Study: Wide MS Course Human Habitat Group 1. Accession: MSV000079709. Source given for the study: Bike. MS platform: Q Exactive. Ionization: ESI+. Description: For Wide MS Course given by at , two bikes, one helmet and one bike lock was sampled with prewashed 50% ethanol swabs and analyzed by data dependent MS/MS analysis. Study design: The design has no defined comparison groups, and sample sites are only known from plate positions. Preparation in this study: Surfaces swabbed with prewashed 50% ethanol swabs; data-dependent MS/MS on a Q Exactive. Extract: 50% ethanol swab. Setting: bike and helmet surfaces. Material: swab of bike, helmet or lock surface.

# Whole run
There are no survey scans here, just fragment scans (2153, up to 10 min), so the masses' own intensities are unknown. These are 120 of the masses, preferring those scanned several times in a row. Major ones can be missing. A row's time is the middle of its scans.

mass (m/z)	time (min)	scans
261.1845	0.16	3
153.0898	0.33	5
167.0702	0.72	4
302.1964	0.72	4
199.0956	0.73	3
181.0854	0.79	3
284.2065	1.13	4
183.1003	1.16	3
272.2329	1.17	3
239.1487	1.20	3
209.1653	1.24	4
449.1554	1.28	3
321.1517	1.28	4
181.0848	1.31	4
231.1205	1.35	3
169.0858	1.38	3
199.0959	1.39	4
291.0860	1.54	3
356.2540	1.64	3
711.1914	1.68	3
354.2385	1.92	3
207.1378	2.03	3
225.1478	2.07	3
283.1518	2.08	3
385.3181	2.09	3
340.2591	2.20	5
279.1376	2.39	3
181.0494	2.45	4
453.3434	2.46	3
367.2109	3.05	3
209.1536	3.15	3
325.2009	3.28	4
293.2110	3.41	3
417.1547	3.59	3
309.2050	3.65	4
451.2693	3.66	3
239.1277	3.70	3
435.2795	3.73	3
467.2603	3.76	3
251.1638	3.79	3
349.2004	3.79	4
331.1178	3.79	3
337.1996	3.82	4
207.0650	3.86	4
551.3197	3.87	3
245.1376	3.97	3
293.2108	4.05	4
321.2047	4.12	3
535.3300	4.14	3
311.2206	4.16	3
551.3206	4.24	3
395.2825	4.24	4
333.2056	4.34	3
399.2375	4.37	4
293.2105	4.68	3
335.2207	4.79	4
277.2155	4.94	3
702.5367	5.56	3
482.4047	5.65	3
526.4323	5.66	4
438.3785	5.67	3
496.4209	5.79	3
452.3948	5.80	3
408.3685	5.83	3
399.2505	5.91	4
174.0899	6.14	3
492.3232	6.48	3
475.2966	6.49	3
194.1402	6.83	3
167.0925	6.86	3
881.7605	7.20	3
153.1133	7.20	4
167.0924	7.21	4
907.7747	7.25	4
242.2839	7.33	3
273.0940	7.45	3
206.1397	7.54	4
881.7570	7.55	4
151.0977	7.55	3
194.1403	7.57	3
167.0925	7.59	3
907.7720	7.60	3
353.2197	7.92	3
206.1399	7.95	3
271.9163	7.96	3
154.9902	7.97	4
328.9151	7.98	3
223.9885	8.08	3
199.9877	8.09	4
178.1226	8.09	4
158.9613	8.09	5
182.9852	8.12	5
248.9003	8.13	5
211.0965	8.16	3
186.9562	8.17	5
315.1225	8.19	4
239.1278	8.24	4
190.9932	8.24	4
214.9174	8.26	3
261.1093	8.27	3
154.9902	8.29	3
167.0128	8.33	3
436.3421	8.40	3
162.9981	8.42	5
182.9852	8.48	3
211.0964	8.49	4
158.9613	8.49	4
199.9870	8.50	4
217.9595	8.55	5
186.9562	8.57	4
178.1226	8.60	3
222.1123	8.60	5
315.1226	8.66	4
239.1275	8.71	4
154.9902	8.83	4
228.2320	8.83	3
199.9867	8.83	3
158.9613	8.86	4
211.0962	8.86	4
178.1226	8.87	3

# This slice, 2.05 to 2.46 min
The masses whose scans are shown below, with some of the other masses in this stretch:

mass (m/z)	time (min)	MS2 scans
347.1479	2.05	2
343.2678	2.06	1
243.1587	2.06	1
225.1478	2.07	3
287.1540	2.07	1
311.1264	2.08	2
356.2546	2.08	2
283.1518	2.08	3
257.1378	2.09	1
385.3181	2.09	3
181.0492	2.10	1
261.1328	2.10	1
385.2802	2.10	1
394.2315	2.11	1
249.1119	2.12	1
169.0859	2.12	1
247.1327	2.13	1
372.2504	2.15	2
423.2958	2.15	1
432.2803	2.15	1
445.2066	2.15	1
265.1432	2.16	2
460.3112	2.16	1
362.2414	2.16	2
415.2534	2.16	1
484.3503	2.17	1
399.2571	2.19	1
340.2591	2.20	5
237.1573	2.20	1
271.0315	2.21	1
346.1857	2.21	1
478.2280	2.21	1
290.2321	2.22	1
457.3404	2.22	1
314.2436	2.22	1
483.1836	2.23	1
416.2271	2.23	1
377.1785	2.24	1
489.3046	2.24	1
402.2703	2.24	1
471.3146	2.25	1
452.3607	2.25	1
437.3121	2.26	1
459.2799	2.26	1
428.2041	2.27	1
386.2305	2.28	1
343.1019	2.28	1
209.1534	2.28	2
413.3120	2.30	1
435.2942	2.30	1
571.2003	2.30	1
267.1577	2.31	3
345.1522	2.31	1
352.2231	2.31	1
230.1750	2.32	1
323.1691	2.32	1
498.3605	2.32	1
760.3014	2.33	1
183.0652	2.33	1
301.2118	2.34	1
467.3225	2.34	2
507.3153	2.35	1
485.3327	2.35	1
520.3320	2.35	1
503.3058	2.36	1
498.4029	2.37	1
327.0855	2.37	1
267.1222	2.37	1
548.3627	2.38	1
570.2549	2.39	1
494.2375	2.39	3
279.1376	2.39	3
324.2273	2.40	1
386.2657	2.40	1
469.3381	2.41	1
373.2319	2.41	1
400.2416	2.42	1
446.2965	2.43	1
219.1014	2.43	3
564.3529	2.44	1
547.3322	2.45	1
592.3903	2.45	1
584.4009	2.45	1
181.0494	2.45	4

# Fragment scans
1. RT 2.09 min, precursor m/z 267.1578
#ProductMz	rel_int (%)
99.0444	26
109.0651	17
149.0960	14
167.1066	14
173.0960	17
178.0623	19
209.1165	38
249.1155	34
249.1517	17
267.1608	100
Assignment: Ion formula C15H23O4+; adduct and structure open. A better scan would help confirm this. Estimated probability 0.91.
Peak assignments: m/z 99.0444 C5H7O2+ (C10H16O2 lost) | m/z 109.0651 C7H9O+ (C8H14O3 lost) | m/z 149.0960 C10H13O+ (C5H10O3 lost) | m/z 167.1066 C10H15O2+ (C5H8O2 lost) | m/z 173.0960 C12H13O+ | m/z 178.0623 C10H10O3+• | m/z 209.1165 C12H17O3+ (C3H6O lost) | m/z 267.1608 precursor

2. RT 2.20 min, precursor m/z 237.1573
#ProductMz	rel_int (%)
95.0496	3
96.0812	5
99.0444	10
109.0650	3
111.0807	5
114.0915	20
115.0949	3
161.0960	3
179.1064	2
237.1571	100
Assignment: By mass alone: 114.0915 C6H12NO+, 111.0807 C7H11O+, 99.0444 C5H7O2+, 96.0812 C6H10N+. No confident formula. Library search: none.

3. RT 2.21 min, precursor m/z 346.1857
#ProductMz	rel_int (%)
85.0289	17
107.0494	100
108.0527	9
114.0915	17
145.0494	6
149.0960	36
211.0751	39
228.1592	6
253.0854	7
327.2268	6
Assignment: Likely formula C16H24O7 ([M+NH4]+, ion C16H28NO7+). Estimated probability 0.99.
Candidates for C16H24O7 [M+NH4]+, with the chance of each: Rhododendrin, CC(CCc1ccc(O)cc1)OC1OC(CO)C(O)C(O)C1O (46%) | CC(O)CCc1ccc(OC2OC(CO)C(O)C(O)C2O)cc1 (17%) | not listed (37%)
Peak assignments: m/z 85.0289 C4H5O2+ | m/z 107.0494 C7H7O+ | m/z 145.0494 C6H9O4+ | m/z 149.0960 C10H13O+ (C6H15NO6 lost) | m/z 228.1592 C12H22NO3+ (C4H6O4 lost)

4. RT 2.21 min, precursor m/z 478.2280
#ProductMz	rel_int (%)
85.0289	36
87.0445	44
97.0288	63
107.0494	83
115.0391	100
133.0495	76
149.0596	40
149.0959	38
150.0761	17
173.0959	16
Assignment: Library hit: CC(CCc1ccc(O)cc1)OC1OC(COC2OCC(O)(CO)C2O)C(O)C(O)C1O; C21H32O11; [M+NH4]+. A positional isomer or stereoisomer could give the same spectrum. Class: Fatty Acyls.
Peak assignments: m/z 85.0289 C4H5O2+ | m/z 87.0445 C4H7O2+ | m/z 97.0288 C5H5O2+ | m/z 107.0494 C7H7O+ | m/z 115.0391 C5H7O3+ | m/z 133.0495 C5H9O4+ | m/z 149.0596 C9H9O2+ | m/z 149.0959 C10H13O+ | m/z 150.0761 C5H12NO4+ | m/z 173.0959 C12H13O+

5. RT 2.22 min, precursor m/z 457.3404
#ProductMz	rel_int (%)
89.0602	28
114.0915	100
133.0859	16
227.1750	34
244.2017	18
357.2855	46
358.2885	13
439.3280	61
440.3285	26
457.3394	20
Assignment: Likely formula C23H44N4O5 ([M+H]+, ion C23H45N4O5+). Estimated probability 0.82.
Peak assignments: m/z 114.0915 C6H12NO+ | m/z 227.1750 C12H23N2O2+ | m/z 244.2017 C12H26N3O2+ | m/z 357.2855 C18H37N4O3+ (C5H8O2 lost) | m/z 439.3280 C23H43N4O4+ (H2O lost) | m/z 457.3394 precursor

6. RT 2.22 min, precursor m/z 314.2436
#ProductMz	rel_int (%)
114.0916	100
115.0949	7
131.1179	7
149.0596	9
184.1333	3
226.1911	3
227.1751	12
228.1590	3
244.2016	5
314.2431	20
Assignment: Likely formula C16H31N3O3 ([M+H]+, ion C16H32N3O3+). Estimated probability 0.84.
Peak assignments: m/z 114.0916 C6H12NO+ | m/z 131.1179 C6H15N2O+ (C10H17NO2 lost) | m/z 149.0596 C9H9O2+ | m/z 227.1751 C12H23N2O2+ (C4H9NO lost) | m/z 244.2016 C12H26N3O2+ (C4H6O lost) | m/z 314.2431 precursor

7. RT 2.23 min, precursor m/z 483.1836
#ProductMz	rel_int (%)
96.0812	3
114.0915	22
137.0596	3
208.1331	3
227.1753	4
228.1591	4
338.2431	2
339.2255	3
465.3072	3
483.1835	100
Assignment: Elutes with scan 4, and together they fit one molecule, C21H32O11, as [M+NH4]+ there and [M+Na]+ here. The ion is then C21H32NaO11+.

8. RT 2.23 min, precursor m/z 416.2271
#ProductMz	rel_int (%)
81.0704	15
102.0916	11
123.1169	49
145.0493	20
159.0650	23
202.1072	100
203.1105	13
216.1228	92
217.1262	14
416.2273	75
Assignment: Likely formula C20H33NO8 ([M+H]+, ion C20H34NO8+). Estimated probability 0.96.
Peak assignments: m/z 81.0704 C6H9+ | m/z 102.0916 C5H12NO+ | m/z 123.1169 C9H15+ | m/z 145.0493 C6H9O4+ | m/z 159.0650 C7H11O4+ | m/z 202.1072 C9H16NO4+ | m/z 216.1228 C10H18NO4+ | m/z 416.2273 precursor

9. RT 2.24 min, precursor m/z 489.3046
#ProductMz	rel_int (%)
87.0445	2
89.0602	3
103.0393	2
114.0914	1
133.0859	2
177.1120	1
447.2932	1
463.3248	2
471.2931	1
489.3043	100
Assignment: Likely formula C24H42N4O5 ([M+Na]+, ion C24H42N4NaO5+). This ion alone may not settle the call. Estimated probability 0.83.
Peak assignments: m/z 87.0445 C4H7O2+ | m/z 103.0393 C4H7O3+ | m/z 114.0914 C6H12NO+ | m/z 447.2932 C22H40N4NaO4+ (C2H2O lost) | m/z 471.2931 C24H40N4NaO4+ (H2O lost) | m/z 489.3043 precursor

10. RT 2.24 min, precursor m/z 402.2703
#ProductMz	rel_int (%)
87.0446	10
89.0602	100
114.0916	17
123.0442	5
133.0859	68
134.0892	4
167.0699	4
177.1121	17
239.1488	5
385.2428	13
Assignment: Likely formula C17H36O9 ([M+NH4]+, ion C17H40NO9+). Estimated probability 0.97. Class: Organooxygen compounds.
Candidates for C17H36O9 [M+NH4]+, with the chance of each: COCCOCCOCCOCCOCCOCCOCCOCCO (10%) | CC(O)COCCOCCOCCOCCOCCOCCOCCO (4%) | OCCCOCCOCCOCCOCCOCCOCCOCCO (in silico) (3%) | not listed (83%)
Peak assignments: m/z 87.0446 C4H7O2+ | m/z 89.0602 C4H9O2+ | m/z 123.0442 C7H7O2+ | m/z 133.0859 C6H13O3+ | m/z 167.0699 C9H11O3+ | m/z 177.1121 C8H17O4+ | m/z 239.1488 C10H23O6+ (C7H17NO3 lost) | m/z 385.2428 C17H37O9+ (NH3 lost)

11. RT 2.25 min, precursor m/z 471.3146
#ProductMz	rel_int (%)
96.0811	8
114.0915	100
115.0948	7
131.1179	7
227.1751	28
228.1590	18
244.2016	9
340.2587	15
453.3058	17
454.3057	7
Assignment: Likely formula C23H42N4O6 ([M+H]+, ion C23H43N4O6+). Estimated probability 0.89. Class: Fatty Acyls.
Candidates for C23H42N4O6 [M+H]+, with the chance of each: NC(=O)CCCCCNC(=O)CCCCCNC(=O)CCCCCNC(=O)CCCC(=O)O (in silico) (10%) | not listed (90%)
Peak assignments: m/z 96.0811 C6H10N+ | m/z 114.0915 C6H12NO+ | m/z 131.1179 C6H15N2O+ | m/z 227.1751 C12H23N2O2+ | m/z 228.1590 C12H22NO3+ | m/z 244.2016 C12H26N3O2+ | m/z 340.2587 C18H34N3O3+ (C5H9NO3 lost) | m/z 453.3058 C23H41N4O5+ (H2O lost)

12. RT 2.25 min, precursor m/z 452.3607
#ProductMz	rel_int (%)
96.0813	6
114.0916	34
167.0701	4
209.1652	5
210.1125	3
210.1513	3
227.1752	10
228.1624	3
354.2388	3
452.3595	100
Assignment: By mass alone: 114.0916 C6H12NO+, 96.0813 C6H10N+. No confident formula. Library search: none.

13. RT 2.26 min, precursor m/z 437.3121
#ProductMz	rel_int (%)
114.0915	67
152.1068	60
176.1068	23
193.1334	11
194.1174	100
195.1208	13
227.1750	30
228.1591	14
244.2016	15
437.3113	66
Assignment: Likely formula C23H40N4O4 ([M+H]+, ion C23H41N4O4+). Estimated probability 0.75.
Peak assignments: m/z 114.0915 C6H12NO+ | m/z 152.1068 C9H14NO+ | m/z 176.1068 C11H14NO+ | m/z 193.1334 C11H17N2O+ | m/z 194.1174 C11H16NO2+ | m/z 227.1750 C12H23N2O2+ | m/z 228.1591 C12H22NO3+ | m/z 244.2016 C12H26N3O2+ (C11H15NO2 lost) | m/z 437.3113 precursor

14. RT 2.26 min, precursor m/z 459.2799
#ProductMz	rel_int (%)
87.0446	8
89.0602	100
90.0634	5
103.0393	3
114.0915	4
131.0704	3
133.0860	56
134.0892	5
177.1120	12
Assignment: Level 3: C20H42O11 | [M+H]+ | decaethylene glycol or isomer | OCCOCCOCCOCCOCCOCCOCCOCCOCCOCCO.
Peak assignments: m/z 87.0446 C4H7O2+ | m/z 89.0602 C4H9O2+ | m/z 131.0704 C6H11O3+ | m/z 133.0860 C6H13O3+ | m/z 177.1120 C8H17O4+

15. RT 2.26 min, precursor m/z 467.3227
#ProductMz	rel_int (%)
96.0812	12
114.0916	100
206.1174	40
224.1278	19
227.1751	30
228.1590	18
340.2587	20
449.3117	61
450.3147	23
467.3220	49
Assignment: Likely formula C24H42N4O5 ([M+H]+, ion C24H43N4O5+). Estimated probability 0.89.
Peak assignments: m/z 96.0812 C6H10N+ | m/z 114.0916 C6H12NO+ | m/z 206.1174 C12H16NO2+ | m/z 224.1278 C12H18NO3+ | m/z 227.1751 C12H23N2O2+ | m/z 228.1590 C12H22NO3+ | m/z 340.2587 C18H34N3O3+ (C6H9NO2 lost) | m/z 449.3117 C24H41N4O4+ (H2O lost) | m/z 467.3220 precursor

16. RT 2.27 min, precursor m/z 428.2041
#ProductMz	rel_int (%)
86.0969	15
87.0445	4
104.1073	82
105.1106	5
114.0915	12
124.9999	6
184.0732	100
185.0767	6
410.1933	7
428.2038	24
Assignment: Lipid LPC 9:1;O2 (C17H34NO9P, [M+H]+); chains and positions are not fixed. Estimated probability 0.90.
Peak assignments: m/z 86.0969 C5H12N+ | m/z 87.0445 C4H7O2+ | m/z 104.1073 C5H14NO+ | m/z 114.0915 C6H12NO+ | m/z 124.9999 C2H6O4P+ | m/z 184.0732 C5H15NO4P+ | m/z 410.1933 C17H33NO8P+ (H2O lost) | m/z 428.2038 precursor

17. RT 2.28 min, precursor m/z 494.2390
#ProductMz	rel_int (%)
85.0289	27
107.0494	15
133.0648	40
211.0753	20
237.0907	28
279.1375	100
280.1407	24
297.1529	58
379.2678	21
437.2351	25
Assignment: Likely formula C25H32O9 ([M+NH4]+, ion C25H36NO9+).

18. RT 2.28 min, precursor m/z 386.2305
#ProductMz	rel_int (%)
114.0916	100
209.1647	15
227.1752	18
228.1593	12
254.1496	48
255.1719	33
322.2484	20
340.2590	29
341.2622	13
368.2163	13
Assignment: By mass alone: 114.0916 C6H12NO+. No confident formula. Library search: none.

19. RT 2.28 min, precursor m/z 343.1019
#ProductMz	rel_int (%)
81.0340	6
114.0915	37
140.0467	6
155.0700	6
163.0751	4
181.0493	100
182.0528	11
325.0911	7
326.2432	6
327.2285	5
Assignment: Tentatively COc1cc(C(=O)OCC2OC(O)C(O)C(O)C2O)cc(OC)c1O or a related isomer (C15H20O10, [M+H-H2O]+). Estimated probability 0.55. Class: Tannins.
Peak assignments: m/z 81.0340 C5H5O+ | m/z 155.0700 C8H11O3+ (C7H8O6 lost) | m/z 163.0751 C10H11O2+ (C5H8O7 lost) | m/z 181.0493 C9H9O4+ (C6H10O5 lost) | m/z 325.0911 C15H17O8+ (H2O lost)

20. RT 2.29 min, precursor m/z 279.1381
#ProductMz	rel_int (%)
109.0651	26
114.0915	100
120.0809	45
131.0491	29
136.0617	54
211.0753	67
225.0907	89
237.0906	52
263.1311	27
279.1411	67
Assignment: Precursor loses C3H6 to 237.0906, C5H8 to 211.0753. By mass alone: 136.0617 C5H6N5+, 120.0809 C8H10N+, 114.0915 C6H12NO+, 109.0651 C7H9O+. Possible markers: 136.0617 (protonated adenine), 120.0809 (phenylalanine immonium). No confident formula. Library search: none.

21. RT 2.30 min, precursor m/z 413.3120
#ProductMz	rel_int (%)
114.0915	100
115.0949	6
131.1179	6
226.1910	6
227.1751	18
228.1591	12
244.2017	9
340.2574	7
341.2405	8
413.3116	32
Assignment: Ion formula probably C21H41N4O4+. Estimated probability 0.70.
Peak assignments: m/z 114.0915 C6H12NO+ | m/z 131.1179 C6H15N2O+ | m/z 226.1910 C12H24N3O+ (C9H17NO3 lost) | m/z 227.1751 C12H23N2O2+ (C9H18N2O2 lost) | m/z 228.1591 C12H22NO3+ (C9H19N3O lost) | m/z 244.2017 C12H26N3O2+ (C9H15NO2 lost) | m/z 413.3116 precursor

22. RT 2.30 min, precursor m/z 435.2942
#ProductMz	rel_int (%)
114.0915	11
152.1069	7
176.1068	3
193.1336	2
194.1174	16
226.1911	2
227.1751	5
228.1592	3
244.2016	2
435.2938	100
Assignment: By mass alone: 114.0915 C6H12NO+. No confident formula. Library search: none.

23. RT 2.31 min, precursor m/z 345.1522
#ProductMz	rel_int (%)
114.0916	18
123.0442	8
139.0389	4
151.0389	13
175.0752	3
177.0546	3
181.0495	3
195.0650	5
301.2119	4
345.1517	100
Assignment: By mass alone: 139.0389 C7H7O3+, 123.0442 C7H7O2+, 114.0916 C6H12NO+. No confident formula. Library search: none.

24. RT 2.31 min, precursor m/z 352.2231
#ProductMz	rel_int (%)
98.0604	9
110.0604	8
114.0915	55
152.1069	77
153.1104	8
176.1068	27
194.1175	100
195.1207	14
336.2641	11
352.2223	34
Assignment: Ion formula probably C18H30N3O4+. Estimated probability 0.77.
Peak assignments: m/z 98.0604 C5H8NO+ | m/z 110.0604 C6H8NO+ | m/z 114.0915 C6H12NO+ | m/z 152.1069 C9H14NO+ | m/z 176.1068 C11H14NO+ (C7H16N2O3 lost) | m/z 194.1175 C11H16NO2+ (C7H14N2O2 lost) | m/z 352.2223 precursor

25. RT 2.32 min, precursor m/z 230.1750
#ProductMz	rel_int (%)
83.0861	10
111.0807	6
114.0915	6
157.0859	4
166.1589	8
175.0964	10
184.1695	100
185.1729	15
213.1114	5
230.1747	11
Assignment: Likely formula C12H23NO3 ([M+H]+, ion C12H24NO3+). Estimated probability 0.98. Class: Carboxylic acids and derivatives.
Peak assignments: m/z 83.0861 C6H11+ (C6H13NO3 lost) | m/z 111.0807 C7H11O+ (C5H13NO2 lost) | m/z 114.0915 C6H12NO+ (C6H12O2 lost) | m/z 166.1589 C11H20N+ (CH2O2 + H2O lost) | m/z 184.1695 C11H22NO+ (CH2O2 lost) | m/z 230.1747 precursor

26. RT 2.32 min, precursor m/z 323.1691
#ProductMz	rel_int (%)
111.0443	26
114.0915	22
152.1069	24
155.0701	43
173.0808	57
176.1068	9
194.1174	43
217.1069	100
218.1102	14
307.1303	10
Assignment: Ion formula C14H27O8+; adduct and structure open. Estimated probability 0.98. Class: Fatty Acyls.
Peak assignments: m/z 111.0443 C6H7O2+ | m/z 155.0701 C8H11O3+ | m/z 173.0808 C8H13O4+ (C6H14O4 lost) | m/z 217.1069 C10H17O5+ (C4H10O3 lost)

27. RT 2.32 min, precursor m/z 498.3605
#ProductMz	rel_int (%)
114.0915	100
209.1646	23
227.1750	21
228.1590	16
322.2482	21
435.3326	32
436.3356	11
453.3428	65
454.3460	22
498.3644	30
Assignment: By mass alone: 114.0915 C6H12NO+. No confident formula. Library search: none.

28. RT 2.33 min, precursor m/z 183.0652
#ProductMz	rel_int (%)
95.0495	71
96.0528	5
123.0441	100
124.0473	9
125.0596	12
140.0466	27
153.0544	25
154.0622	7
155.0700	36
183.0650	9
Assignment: Likely formula C9H10O4 ([M+H]+, ion C9H11O4+). Estimated probability 0.98.
Candidates for C9H10O4 [M+H]+, with the chance of each: Syringaldehyde, COc1cc(C=O)cc(OC)c1O (29%) | 5-hydroxy-2,4-dimethoxybenzaldehyde, COc1cc(OC)c(C=O)cc1O (3%) | 4-hydroxy-2,5-dimethoxybenzaldehyde, COc1cc(C=O)c(OC)cc1O (3%) | not listed (65%)
Peak assignments: m/z 95.0495 C6H7O+ (C3H4O3 lost) | m/z 123.0441 C7H7O2+ (C2H4O2 lost) | m/z 125.0596 C7H9O2+ (C2H2O2 lost) | m/z 140.0466 C7H8O3+• | m/z 153.0544 C8H9O3+ (CH2O lost) | m/z 155.0700 C8H11O3+ (CO lost) | m/z 183.0650 precursor

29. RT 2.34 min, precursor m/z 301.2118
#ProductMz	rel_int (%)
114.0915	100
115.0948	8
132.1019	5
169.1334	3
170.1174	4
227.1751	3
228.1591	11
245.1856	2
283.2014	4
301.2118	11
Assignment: Ion formula C15H29N2O4+; adduct and structure open. Estimated probability 1.00. Class: Fatty Acyls.
Peak assignments: m/z 114.0915 C6H12NO+ (C9H17NO3 lost) | m/z 132.1019 C6H14NO2+ (C9H15NO2 lost) | m/z 228.1591 C12H22NO3+ (C3H7NO lost) | m/z 301.2118 precursor

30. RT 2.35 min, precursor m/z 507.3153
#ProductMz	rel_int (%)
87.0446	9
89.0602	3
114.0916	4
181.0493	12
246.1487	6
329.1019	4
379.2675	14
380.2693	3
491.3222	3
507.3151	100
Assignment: Likely formula C24H44N4O6 ([M+Na]+, ion C24H44N4NaO6+). Estimated probability 0.85. Class: Carboxylic acids and derivatives. This ion alone may not settle the call.
Peak assignments: m/z 87.0446 C4H7O2+ | m/z 114.0916 C6H12NO+ | m/z 246.1487 C15H20NO2+ | m/z 379.2675 C18H36N4NaO3+ (C6H8O3 lost) | m/z 507.3151 precursor

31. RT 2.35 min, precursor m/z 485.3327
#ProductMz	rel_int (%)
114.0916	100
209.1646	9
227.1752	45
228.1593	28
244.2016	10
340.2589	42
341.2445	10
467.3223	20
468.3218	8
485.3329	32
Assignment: Appears at about the same time as scan 30, and the two masses fit one molecule, C24H44N4O6, as [M+Na]+ there and [M+H]+ here. The ion is then C24H45N4O6+.
Peak assignments: m/z 114.0916 C6H12NO+ | m/z 209.1646 C12H21N2O+ | m/z 227.1752 C12H23N2O2+ | m/z 228.1593 C12H22NO3+ | m/z 244.2016 C12H26N3O2+ | m/z 340.2589 C18H34N3O3+ (C6H11NO3 lost) | m/z 341.2445 C18H33N2O4+ (C6H12N2O2 lost) | m/z 467.3223 C24H43N4O5+ (H2O lost) | m/z 485.3329 precursor

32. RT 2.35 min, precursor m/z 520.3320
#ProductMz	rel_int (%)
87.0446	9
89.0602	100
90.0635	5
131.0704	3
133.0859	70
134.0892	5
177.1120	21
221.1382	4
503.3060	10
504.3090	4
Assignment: Level 2: undecaethylene glycol | C22H46O12 | [M+NH4]+ | OCCOCCOCCOCCOCCOCCOCCOCCOCCOCCOCCO.
Peak assignments: m/z 87.0446 C4H7O2+ | m/z 89.0602 C4H9O2+ | m/z 131.0704 C6H11O3+ | m/z 133.0859 C6H13O3+ | m/z 177.1120 C8H17O4+ | m/z 221.1382 C10H21O5+ | m/z 503.3060 C22H47O12+ (NH3 lost)

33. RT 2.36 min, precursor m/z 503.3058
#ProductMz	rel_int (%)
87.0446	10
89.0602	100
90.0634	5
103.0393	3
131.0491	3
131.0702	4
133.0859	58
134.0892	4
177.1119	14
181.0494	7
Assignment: Elutes with scan 32, and together they fit one molecule, C22H46O12, as [M+NH4]+ there and [M+H]+ here. undecaethylene glycol, C22H46O12, [M+H]+, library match (level 2). SMILES OCCOCCOCCOCCOCCOCCOCCOCCOCCOCCOCCO.
Peak assignments: m/z 87.0446 C4H7O2+ | m/z 89.0602 C4H9O2+ | m/z 131.0702 C6H11O3+ | m/z 133.0859 C6H13O3+ | m/z 177.1119 C8H17O4+

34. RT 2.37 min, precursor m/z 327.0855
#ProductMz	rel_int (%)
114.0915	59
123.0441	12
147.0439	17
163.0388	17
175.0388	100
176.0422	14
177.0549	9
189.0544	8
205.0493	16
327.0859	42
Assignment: Ion formula C18H15O6+; adduct and structure open. Estimated probability 1.00.
Peak assignments: m/z 123.0441 C7H7O2+ | m/z 147.0439 C9H7O2+ (C9H8O4 lost) | m/z 163.0388 C9H7O3+ (C9H8O3 lost) | m/z 175.0388 C10H7O3+ (C8H8O3 lost) | m/z 177.0549 C10H9O3+ (C8H6O3 lost) | m/z 189.0544 C11H9O3+ (C7H6O3 lost) | m/z 205.0493 C11H9O4+ (C7H6O2 lost) | m/z 327.0859 precursor

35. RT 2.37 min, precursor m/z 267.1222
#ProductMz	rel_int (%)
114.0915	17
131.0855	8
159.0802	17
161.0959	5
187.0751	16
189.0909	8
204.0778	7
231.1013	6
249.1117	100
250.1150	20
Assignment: Likely formula C14H18O5 ([M+H]+, ion C14H19O5+). Estimated probability 0.94.
Peak assignments: m/z 131.0855 C10H11+ (C4H8O5 lost) | m/z 159.0802 C11H11O+ (C3H8O4 lost) | m/z 161.0959 C11H13O+ (C3H6O4 lost) | m/z 187.0751 C12H11O2+ | m/z 189.0909 C12H13O2+ (C2H6O3 lost) | m/z 231.1013 C14H15O3+ (2 H2O lost) | m/z 249.1117 C14H17O4+ (H2O lost)

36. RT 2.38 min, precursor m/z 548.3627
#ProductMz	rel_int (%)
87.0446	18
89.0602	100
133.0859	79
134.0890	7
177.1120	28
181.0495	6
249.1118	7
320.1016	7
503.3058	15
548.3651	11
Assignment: Likely formula C24H50O12 ([M+NH4]+, ion C24H54NO12+). Estimated probability 0.91. Class: Organooxygen compounds.
Candidates for C24H50O12 [M+NH4]+, with the chance of each: CCOCCOCCOCCOCCOCCOCCOCCOCCOCCOCCOCCO (in silico) (13%) | not listed (87%)
Peak assignments: m/z 87.0446 C4H7O2+ | m/z 89.0602 C4H9O2+ | m/z 133.0859 C6H13O3+ | m/z 177.1120 C8H17O4+ | m/z 181.0495 C9H9O4+ | m/z 249.1118 C14H17O4+ | m/z 503.3058 C22H47O12+ (C2H7N lost) | m/z 548.3651 precursor

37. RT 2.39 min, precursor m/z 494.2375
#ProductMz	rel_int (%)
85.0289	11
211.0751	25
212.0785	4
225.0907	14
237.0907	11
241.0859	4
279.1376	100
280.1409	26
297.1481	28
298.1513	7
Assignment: Likely formula C25H32O9 ([M+NH4]+, ion C25H36NO9+).

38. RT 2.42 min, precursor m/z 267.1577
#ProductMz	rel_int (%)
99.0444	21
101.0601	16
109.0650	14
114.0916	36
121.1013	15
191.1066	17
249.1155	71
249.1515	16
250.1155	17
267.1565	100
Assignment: Precursor loses C6H10O4 to 121.1013. By mass alone: 121.1013 C9H13+, 114.0916 C6H12NO+, 109.0650 C7H9O+, 101.0601 C5H9O2+, 99.0444 C5H7O2+. No confident formula. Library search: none.

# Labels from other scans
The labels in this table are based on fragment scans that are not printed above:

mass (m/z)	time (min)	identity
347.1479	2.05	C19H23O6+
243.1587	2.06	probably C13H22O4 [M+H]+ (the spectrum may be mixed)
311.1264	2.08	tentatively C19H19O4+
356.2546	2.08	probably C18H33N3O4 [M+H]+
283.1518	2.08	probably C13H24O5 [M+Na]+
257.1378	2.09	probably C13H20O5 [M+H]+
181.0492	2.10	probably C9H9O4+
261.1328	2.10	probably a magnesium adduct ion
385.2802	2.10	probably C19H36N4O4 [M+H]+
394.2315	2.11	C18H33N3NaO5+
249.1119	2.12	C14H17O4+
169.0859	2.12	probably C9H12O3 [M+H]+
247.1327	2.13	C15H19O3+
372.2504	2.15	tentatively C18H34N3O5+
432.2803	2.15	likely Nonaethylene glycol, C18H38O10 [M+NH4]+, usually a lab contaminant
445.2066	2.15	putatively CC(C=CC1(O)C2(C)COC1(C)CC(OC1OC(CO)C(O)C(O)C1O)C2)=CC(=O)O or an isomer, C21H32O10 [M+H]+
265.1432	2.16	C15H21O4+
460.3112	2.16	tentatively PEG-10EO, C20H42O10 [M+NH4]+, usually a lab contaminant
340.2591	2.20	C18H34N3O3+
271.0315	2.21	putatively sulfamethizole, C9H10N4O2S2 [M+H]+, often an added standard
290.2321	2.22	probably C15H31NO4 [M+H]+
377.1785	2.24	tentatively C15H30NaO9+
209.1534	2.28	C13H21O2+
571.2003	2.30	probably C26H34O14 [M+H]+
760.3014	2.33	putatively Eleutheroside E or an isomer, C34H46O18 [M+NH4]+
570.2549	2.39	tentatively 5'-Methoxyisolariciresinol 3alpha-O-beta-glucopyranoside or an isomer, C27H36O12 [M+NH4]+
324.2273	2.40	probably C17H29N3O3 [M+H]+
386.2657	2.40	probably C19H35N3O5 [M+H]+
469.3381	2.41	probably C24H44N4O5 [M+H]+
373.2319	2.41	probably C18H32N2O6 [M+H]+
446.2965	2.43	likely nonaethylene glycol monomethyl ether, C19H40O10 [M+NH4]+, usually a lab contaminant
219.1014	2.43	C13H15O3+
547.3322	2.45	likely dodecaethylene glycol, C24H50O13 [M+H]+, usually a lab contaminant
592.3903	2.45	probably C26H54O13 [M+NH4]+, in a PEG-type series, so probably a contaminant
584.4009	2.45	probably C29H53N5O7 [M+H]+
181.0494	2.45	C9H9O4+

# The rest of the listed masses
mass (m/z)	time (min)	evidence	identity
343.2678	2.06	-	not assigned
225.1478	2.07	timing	probably [M+H-H2O]+ of the molecule that gives 243.1587 (C13H22O4)
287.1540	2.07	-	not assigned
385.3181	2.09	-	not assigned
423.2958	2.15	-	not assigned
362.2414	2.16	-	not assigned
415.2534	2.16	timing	probably [M+H]+ of the molecule that gives 432.2803 (likely Nonaethylene glycol), usually a lab contaminant
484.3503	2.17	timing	probably [M+NH4]+ of the molecule that gives 489.3046 (C24H42N4O5)
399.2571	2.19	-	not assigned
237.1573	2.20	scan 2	not assigned
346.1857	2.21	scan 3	probably C16H24O7 [M+NH4]+
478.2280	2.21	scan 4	putatively CC(CCc1ccc(O)cc1)OC1OC(COC2OCC(O)(CO)C2O)C(O)C(O)C1O or an isomer, C21H32O11 [M+NH4]+
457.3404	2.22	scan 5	probably C23H44N4O5 [M+H]+
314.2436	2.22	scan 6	probably C16H31N3O3 [M+H]+
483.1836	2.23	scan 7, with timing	probably [M+Na]+ of the molecule that gives 478.2280 (C21H32O11)
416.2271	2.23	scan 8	probably C20H33NO8 [M+H]+
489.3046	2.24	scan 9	probably C24H42N4O5 [M+Na]+
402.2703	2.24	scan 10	probably C17H36O9 [M+NH4]+
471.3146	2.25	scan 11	probably C23H42N4O6 [M+H]+
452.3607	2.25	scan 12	not assigned
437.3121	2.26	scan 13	probably C23H40N4O4 [M+H]+
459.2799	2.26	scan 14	tentatively decaethylene glycol or an isomer, C20H42O11 [M+H]+, usually a lab contaminant
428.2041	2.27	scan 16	LPC 9:1;O2, C17H34NO9P [M+H]+
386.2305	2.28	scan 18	not assigned
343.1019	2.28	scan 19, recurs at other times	tentatively COc1cc(C(=O)OCC2OC(O)C(O)C(O)C2O)cc(OC)c1O or an isomer, C15H20O10 [M+H-H2O]+ (perhaps background, or a peak's tail)
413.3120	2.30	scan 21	tentatively C21H41N4O4+
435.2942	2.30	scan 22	not assigned
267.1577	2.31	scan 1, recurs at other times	probably C15H23O4+ (perhaps background, or a peak's tail)
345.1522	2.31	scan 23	not assigned
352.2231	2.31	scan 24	tentatively C18H30N3O4+
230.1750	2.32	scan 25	probably C12H23NO3 [M+H]+
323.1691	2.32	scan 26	C14H27O8+
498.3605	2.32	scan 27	not assigned
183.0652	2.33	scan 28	probably C9H10O4 [M+H]+
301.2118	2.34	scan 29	C15H29N2O4+
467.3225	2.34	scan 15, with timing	probably [M+H-H2O]+ of the molecule that gives 485.3327 (C24H44N4O6)
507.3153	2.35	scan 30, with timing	probably [M+Na]+ of the molecule that gives 485.3327 (C24H44N4O6)
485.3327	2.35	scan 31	probably C24H44N4O6 [M+H]+
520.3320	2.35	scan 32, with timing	probably [M+NH4]+ of the molecule that gives 503.3058 (putatively undecaethylene glycol), usually a lab contaminant
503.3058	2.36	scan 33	putatively undecaethylene glycol, C22H46O12 [M+H]+, usually a lab contaminant
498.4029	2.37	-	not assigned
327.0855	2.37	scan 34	C18H15O6+
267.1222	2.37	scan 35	probably C14H18O5 [M+H]+
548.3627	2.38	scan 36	probably C24H50O12 [M+NH4]+, in a PEG-type series, so probably a contaminant
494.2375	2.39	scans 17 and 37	probably C25H32O9 [M+NH4]+
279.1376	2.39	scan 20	not assigned
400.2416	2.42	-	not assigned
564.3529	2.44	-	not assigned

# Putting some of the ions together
- At 2.06 min, 2 masses probably come from one molecule, C13H22O4: 243.1587 [M+H]+ and 225.1478 [M+H-H2O]+.
- At 2.15 min, 2 masses probably come from one molecule, likely Nonaethylene glycol (C18H38O10), usually a lab contaminant: 432.2803 [M+NH4]+ and 415.2534 [M+H]+.
- At 2.21 min, 2 masses probably come from one molecule, putatively CC(CCc1ccc(O)cc1)OC1OC(COC2OCC(O)(CO)C2O)C(O)C(O)C1O or an isomer (C21H32O11): 478.2280 [M+NH4]+ and 483.1836 [M+Na]+.
- At 2.24 min, 2 masses probably come from one molecule, C24H42N4O5: 489.3046 [M+Na]+ and 484.3503 [M+NH4]+.
- At 2.35 min, 3 masses probably come from one molecule, C24H44N4O6: 485.3327 [M+H]+, 507.3153 [M+Na]+ and 467.3225 [M+H-H2O]+.
- At 2.36 min, 2 masses probably come from one molecule, putatively undecaethylene glycol (C22H46O12), usually a lab contaminant: 503.3058 [M+H]+ and 520.3320 [M+NH4]+.